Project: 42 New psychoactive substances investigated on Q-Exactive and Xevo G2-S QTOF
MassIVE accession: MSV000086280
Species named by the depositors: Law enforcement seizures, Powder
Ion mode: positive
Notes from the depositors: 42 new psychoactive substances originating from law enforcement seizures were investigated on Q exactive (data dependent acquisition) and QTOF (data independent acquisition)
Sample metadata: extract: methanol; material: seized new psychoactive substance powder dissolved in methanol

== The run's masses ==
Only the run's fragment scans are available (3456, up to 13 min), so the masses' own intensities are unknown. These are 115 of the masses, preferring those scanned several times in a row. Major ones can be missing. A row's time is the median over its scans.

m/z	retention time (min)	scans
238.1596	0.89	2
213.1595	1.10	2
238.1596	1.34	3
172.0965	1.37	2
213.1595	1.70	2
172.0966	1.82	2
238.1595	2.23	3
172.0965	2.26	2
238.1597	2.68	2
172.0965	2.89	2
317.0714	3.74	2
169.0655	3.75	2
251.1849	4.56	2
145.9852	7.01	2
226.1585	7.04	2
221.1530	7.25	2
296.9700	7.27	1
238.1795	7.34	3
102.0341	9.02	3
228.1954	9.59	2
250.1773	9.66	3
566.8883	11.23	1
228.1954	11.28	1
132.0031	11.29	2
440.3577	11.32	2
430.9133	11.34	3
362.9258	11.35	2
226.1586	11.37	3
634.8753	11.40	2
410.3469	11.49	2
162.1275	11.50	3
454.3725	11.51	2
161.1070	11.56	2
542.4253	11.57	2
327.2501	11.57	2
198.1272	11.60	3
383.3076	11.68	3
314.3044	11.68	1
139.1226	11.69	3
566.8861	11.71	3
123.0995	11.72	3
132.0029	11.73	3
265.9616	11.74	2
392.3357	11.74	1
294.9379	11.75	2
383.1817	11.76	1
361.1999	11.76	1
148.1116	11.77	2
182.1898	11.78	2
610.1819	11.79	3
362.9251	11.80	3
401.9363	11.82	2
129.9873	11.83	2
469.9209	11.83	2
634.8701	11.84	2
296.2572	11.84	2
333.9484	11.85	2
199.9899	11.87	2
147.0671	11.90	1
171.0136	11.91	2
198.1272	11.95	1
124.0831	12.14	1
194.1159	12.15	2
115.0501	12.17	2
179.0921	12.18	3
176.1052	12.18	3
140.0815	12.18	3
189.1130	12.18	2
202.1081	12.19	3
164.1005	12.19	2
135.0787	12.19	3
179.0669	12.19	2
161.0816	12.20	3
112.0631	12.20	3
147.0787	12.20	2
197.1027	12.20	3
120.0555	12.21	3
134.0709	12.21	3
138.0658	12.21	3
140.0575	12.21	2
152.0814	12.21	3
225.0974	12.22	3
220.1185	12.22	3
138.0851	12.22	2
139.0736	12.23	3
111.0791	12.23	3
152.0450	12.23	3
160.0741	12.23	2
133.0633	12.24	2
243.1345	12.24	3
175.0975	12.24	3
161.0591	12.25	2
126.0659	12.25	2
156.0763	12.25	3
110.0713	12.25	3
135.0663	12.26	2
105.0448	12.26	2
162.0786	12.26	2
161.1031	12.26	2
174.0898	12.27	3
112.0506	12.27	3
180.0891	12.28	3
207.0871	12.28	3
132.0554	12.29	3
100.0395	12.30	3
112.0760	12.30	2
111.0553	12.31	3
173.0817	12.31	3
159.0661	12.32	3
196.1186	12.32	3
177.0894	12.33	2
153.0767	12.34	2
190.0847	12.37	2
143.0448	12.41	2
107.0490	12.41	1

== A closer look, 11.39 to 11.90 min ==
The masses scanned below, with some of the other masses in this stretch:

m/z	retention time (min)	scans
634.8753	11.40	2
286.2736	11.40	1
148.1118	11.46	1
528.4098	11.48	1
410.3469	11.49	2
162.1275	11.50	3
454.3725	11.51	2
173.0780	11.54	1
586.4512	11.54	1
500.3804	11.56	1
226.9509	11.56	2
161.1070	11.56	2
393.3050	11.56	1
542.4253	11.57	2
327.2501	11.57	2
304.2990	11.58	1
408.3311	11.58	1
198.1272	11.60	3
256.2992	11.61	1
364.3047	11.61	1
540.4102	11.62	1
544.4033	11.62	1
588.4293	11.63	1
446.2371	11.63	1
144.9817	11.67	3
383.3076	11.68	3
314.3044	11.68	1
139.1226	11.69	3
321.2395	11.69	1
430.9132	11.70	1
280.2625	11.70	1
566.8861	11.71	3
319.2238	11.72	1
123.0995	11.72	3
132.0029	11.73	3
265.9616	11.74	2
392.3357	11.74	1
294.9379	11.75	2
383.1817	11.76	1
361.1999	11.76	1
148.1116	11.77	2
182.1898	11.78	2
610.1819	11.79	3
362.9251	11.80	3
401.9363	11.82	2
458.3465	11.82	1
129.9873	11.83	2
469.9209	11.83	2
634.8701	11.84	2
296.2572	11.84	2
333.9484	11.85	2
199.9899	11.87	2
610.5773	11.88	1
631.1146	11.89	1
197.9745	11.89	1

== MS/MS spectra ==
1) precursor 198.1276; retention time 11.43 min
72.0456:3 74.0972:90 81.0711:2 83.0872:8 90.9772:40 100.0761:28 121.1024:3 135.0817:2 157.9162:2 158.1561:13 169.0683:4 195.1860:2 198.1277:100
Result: By mass alone: 83.0872 C6H11+, 74.0972 C4H12N+. No confident formula. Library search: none.

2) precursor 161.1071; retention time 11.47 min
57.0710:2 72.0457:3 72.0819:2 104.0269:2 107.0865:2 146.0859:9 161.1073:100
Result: Ion formula probably C10H13N2+.
Chance of each structure for C10H12N2 [M+H]+:
8,8-dimethylpyrido[1,2-a]pyrazine, CC1(C)C=CN2C=CN=CC2=C1: 9%
N,6-dimethyl-1H-indol-2-amine, CNc1cc2ccc(C)cc2[nH]1: 5%
2,5,6-Trimethylbenzimidazole, Cc1nc2cc(C)c(C)cc2[nH]1: 3%
none of these: 83%
Peak formulas, by exact mass:
57.0710: C4H9+ (C6H4N2 lost)
72.0819: C4H10N+ (C6H3N lost)
107.0865: C8H11+ (C2H2N2 lost)
161.1073: precursor

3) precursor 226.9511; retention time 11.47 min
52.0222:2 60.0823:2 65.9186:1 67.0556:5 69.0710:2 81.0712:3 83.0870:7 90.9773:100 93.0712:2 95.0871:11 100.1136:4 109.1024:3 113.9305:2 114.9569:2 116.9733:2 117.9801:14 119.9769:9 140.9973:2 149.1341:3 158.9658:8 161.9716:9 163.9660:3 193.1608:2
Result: Likely salt cluster ion.

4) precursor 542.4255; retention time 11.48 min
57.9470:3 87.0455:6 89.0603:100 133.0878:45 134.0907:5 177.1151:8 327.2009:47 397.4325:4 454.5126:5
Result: C27H60NO9+; most likely C27H56O9 as [M+NH4]+. No structure assigned.
Chance of each structure for C27H56O9 [M+NH4]+:
CCCCCCCCCCCOCCOCCOCCOCCOCCOCCOCCOCCO: 18%
CCCCCCCCCC(C)OCCOCCOCCOCCOCCOCCOCCOCCO (in silico): 10%
CCCCCCCCC(CC)OCCOCCOCCOCCOCCOCCOCCOCCO (in silico): 4%
none of these: 68%
Peak formulas, by exact mass:
87.0455: C4H7O2+
89.0603: C4H9O2+
133.0878: C6H13O3+
327.2009: C14H31O8+

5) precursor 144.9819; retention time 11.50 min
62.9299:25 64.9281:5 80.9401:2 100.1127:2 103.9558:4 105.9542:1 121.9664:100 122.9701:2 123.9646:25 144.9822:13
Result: Likely inorganic or metal-containing ion.

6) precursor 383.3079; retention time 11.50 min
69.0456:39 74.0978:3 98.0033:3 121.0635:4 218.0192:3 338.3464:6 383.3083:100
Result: By mass alone: 74.0978 C4H12N+, 69.0456 C3H5N2+. No confident formula. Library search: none.

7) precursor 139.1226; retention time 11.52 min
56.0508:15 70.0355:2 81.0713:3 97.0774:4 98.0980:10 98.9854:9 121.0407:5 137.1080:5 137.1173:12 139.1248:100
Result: Composition C8H15N2+; not identified further.
Peak formulas, by exact mass:
56.0508: C3H6N+ (C5H9N lost)
81.0713: C6H9+ (C2H6N2 lost)
97.0774: C5H9N2+ (C3H6 lost)
98.0980: C6H12N+ (C2H3N lost)
139.1248: precursor

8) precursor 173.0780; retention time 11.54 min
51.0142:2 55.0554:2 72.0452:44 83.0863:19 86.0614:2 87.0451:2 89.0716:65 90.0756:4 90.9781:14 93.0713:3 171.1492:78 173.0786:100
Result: Ion formula probably C6H14NaO4+. Another ion of the same compound would help confirm this. Some main peaks are unassigned, so the spectrum may be mixed.

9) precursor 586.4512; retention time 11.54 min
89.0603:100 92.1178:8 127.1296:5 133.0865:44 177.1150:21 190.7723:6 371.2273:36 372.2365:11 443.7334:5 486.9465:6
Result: Ion formula probably C29H64NO10+.
Peak formulas, by exact mass:
89.0603: C4H9O2+
133.0865: C6H13O3+
371.2273: C16H35O9+

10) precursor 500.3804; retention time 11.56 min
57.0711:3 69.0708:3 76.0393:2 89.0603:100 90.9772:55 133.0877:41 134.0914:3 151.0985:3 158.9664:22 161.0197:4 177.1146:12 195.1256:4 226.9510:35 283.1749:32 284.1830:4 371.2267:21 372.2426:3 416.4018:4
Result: C24H54NO9+; most likely C24H50O9 as [M+NH4]+. No structure assigned.
Peak formulas, by exact mass:
89.0603: C4H9O2+
133.0877: C6H13O3+
283.1749: C12H27O7+
371.2267: C16H35O9+ (C8H19N lost)

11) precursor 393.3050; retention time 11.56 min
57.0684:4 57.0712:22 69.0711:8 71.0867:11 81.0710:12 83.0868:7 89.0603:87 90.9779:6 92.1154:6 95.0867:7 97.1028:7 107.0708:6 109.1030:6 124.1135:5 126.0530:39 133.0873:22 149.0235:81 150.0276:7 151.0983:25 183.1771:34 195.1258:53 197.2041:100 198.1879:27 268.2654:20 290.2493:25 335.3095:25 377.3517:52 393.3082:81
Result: Ion formula probably C21H42N2NaO3+.
Chance of each structure for C21H42N2O3 [M+Na]+:
Myristamidopropyl betaine, CCCCCCCCCCCCCC(=O)NCCC[N+](C)(C)CC(=O)[O-]: 18%
none of these: 82%
Peak formulas, by exact mass:
57.0712: C4H9+
69.0711: C5H9+
71.0867: C5H11+
81.0710: C6H9+
83.0868: C6H11+
95.0867: C7H11+
97.1028: C7H13+
107.0708: C4H11O3+
109.1030: C8H13+
124.1135: C8H14N+
126.0530: C4H9NNaO2+
198.1879: C12H24NO+ (C9H18NNaO2 lost)
268.2654: C17H34NO+ (C4H8NNaO2 lost)
335.3095: C21H39N2O+
393.3082: precursor

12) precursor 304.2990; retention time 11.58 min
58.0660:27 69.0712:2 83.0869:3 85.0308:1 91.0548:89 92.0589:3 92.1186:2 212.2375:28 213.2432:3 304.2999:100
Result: [M]+ of C21H38N: Benzododecinium, CCCCCCCCCCCC[N+](C)(C)Cc1ccccc1, or an isomer much like it. Likely class: Benzene and substituted derivatives.
Peak formulas, by exact mass:
58.0660: C3H8N+
91.0548: C7H7+
212.2375: C14H30N+ (C7H8 lost)
304.2999: precursor

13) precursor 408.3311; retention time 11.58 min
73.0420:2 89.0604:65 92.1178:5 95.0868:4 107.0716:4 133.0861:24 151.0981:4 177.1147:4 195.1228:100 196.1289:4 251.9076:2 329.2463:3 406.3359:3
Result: C21H46NO6+; most likely C21H42O6 as [M+NH4]+. No structure assigned.
Peak formulas, by exact mass:
95.0868: C7H11+
151.0981: C6H15O4+
195.1228: C8H19O5+

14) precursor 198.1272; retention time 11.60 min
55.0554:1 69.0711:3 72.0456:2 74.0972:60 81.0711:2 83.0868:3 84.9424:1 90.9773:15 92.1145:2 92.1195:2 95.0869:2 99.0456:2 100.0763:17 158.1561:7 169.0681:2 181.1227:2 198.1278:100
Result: Tentative formulas, best first: C14H16N+ 0.86. If right, neutral C14H15N, [M+H]+. If C14H16N+: peaks explained: 83.0868 C6H11+, 69.0711 C5H9+. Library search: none.

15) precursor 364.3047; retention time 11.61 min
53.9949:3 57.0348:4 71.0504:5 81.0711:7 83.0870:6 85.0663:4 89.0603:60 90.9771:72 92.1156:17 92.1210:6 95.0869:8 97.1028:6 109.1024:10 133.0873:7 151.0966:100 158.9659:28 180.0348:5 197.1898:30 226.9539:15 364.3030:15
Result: C19H42NO5+; most likely C19H38O5 as [M+NH4]+. No structure assigned.
Peak formulas, by exact mass:
71.0504: C4H7O+
81.0711: C6H9+
83.0870: C6H11+
85.0663: C5H9O+
95.0869: C7H11+
97.1028: C7H13+
109.1024: C8H13+
151.0966: C6H15O4+
197.1898: C13H25O+
364.3030: precursor

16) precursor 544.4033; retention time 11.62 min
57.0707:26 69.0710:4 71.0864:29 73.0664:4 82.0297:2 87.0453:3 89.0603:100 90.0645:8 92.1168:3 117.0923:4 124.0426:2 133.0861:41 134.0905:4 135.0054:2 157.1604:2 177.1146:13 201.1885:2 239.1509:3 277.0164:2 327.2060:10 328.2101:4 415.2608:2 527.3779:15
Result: Tentatively CCCCCCCCOCCOCCOCCOCCOCCOCCOCCOCCOCCO (C26H54O10, [M+NH4]+). Likely class: Organooxygen compounds.
Chance of each structure for C26H54O10 [M+NH4]+:
CCCCCCCCOCCOCCOCCOCCOCCOCCOCCOCCOCCO: 56%
CCCCC(CC)COCCOCCOCCOCCOCCOCCOCCOCCOCCO: 7%
none of these: 37%
Peak formulas, by exact mass:
57.0707: C4H9+
69.0710: C5H9+
71.0864: C5H11+
89.0603: C4H9O2+
133.0861: C6H13O3+
527.3779: C26H55O10+ (NH3 lost)

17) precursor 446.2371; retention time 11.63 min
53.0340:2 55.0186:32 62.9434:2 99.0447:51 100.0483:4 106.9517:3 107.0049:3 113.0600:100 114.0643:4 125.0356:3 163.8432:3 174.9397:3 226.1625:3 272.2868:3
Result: Ion formula probably C21H36NO9+.
Chance of each structure for C21H32O9 [M+NH4]+:
Ebecryl 53, C=CC(=O)OCCCOCC(COCCCOC(=O)C=C)OCCCOC(=O)C=C: 16%
C=CC(=O)OCC(C)OCC(COC(C)COC(=O)C=C)OC(C)COC(=O)C=C: 12%
C=CC(=O)OC(C)COCC(COCC(C)OC(=O)C=C)OCC(C)OC(=O)C=C: 9%
none of these: 63%
Peak formulas, by exact mass:
55.0186: C3H3O+
99.0447: C5H7O2+
113.0600: C6H9O2+

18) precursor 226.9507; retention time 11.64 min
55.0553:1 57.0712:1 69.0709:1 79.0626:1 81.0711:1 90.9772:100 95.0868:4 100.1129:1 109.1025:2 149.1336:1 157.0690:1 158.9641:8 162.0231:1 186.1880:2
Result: Likely salt cluster ion.

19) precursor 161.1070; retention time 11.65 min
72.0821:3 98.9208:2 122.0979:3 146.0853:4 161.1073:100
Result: Composition C10H13N2+; not identified further.
Peak formulas, by exact mass:
72.0821: C4H10N+ (C6H3N lost)
122.0979: C8H12N+ (C2HN lost)
161.1073: precursor

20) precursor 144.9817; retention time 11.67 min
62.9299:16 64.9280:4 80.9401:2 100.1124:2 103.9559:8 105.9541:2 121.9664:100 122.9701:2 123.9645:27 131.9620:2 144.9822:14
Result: Likely inorganic or metal-containing ion.

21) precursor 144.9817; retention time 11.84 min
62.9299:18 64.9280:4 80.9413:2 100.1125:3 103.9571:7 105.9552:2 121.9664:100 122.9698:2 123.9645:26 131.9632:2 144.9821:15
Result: Likely inorganic or metal-containing ion.

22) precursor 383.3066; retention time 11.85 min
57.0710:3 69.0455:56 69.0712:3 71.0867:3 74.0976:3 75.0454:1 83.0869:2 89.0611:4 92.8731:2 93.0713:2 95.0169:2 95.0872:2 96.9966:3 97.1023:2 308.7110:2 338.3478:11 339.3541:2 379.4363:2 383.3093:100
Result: By mass alone: 89.0611 C4H9O2+, 74.0976 C4H12N+, 69.0712 C5H9+, 69.0455 C3H5N2+, 57.0710 C4H9+. Tentative formulas, best first: C25H39N2O+ 0.39. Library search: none.

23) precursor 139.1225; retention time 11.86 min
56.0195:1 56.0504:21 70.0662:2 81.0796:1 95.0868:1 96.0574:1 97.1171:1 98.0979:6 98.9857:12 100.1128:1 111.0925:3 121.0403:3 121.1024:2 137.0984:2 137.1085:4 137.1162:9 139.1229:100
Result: Composition C8H15N2+; not identified further.

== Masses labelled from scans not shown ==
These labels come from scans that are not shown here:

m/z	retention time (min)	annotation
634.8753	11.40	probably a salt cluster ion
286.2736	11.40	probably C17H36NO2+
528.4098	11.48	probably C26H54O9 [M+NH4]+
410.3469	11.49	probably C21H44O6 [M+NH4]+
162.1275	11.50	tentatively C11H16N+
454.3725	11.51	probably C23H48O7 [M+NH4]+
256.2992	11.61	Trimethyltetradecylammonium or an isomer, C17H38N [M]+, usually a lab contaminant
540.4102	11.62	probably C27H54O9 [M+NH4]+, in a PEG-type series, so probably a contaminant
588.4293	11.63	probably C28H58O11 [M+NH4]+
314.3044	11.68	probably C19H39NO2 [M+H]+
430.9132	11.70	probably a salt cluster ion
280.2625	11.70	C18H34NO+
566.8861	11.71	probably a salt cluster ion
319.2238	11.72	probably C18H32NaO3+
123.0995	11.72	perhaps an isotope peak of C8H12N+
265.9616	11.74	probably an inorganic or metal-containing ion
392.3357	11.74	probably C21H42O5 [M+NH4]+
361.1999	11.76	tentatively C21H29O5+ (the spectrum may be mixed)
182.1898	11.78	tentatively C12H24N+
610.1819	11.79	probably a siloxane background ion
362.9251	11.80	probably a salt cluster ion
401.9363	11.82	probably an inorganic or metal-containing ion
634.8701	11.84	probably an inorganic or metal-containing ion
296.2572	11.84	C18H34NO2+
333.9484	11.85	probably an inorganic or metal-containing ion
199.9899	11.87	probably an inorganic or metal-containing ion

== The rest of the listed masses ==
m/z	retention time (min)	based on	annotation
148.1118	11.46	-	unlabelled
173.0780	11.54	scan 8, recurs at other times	tentatively C6H14NaO4+ (the spectrum may be mixed) (perhaps background, or a peak's tail)
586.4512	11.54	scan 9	tentatively C29H64NO10+
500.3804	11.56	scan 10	probably C24H50O9 [M+NH4]+
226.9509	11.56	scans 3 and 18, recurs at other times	probably a salt cluster ion (perhaps background, or a peak's tail)
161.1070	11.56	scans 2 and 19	tentatively C10H13N2+
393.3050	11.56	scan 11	tentatively C21H42N2NaO3+
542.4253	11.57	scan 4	probably C27H56O9 [M+NH4]+
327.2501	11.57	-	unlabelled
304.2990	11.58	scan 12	Benzododecinium or an isomer, C21H38N [M]+, usually a lab contaminant
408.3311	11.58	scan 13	probably C21H42O6 [M+NH4]+, in a PEG-type series, so probably a contaminant
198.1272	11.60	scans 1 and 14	unlabelled
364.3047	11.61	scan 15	probably C19H38O5 [M+NH4]+, in a PEG-type series, so probably a contaminant
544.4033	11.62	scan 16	tentatively CCCCCCCCOCCOCCOCCOCCOCCOCCOCCOCCOCCO, C26H54O10 [M+NH4]+, usually a lab contaminant
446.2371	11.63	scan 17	tentatively C21H36NO9+
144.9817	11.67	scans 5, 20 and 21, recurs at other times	probably an inorganic or metal-containing ion (perhaps background, or a peak's tail)
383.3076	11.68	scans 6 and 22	unlabelled
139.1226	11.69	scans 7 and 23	C8H15N2+
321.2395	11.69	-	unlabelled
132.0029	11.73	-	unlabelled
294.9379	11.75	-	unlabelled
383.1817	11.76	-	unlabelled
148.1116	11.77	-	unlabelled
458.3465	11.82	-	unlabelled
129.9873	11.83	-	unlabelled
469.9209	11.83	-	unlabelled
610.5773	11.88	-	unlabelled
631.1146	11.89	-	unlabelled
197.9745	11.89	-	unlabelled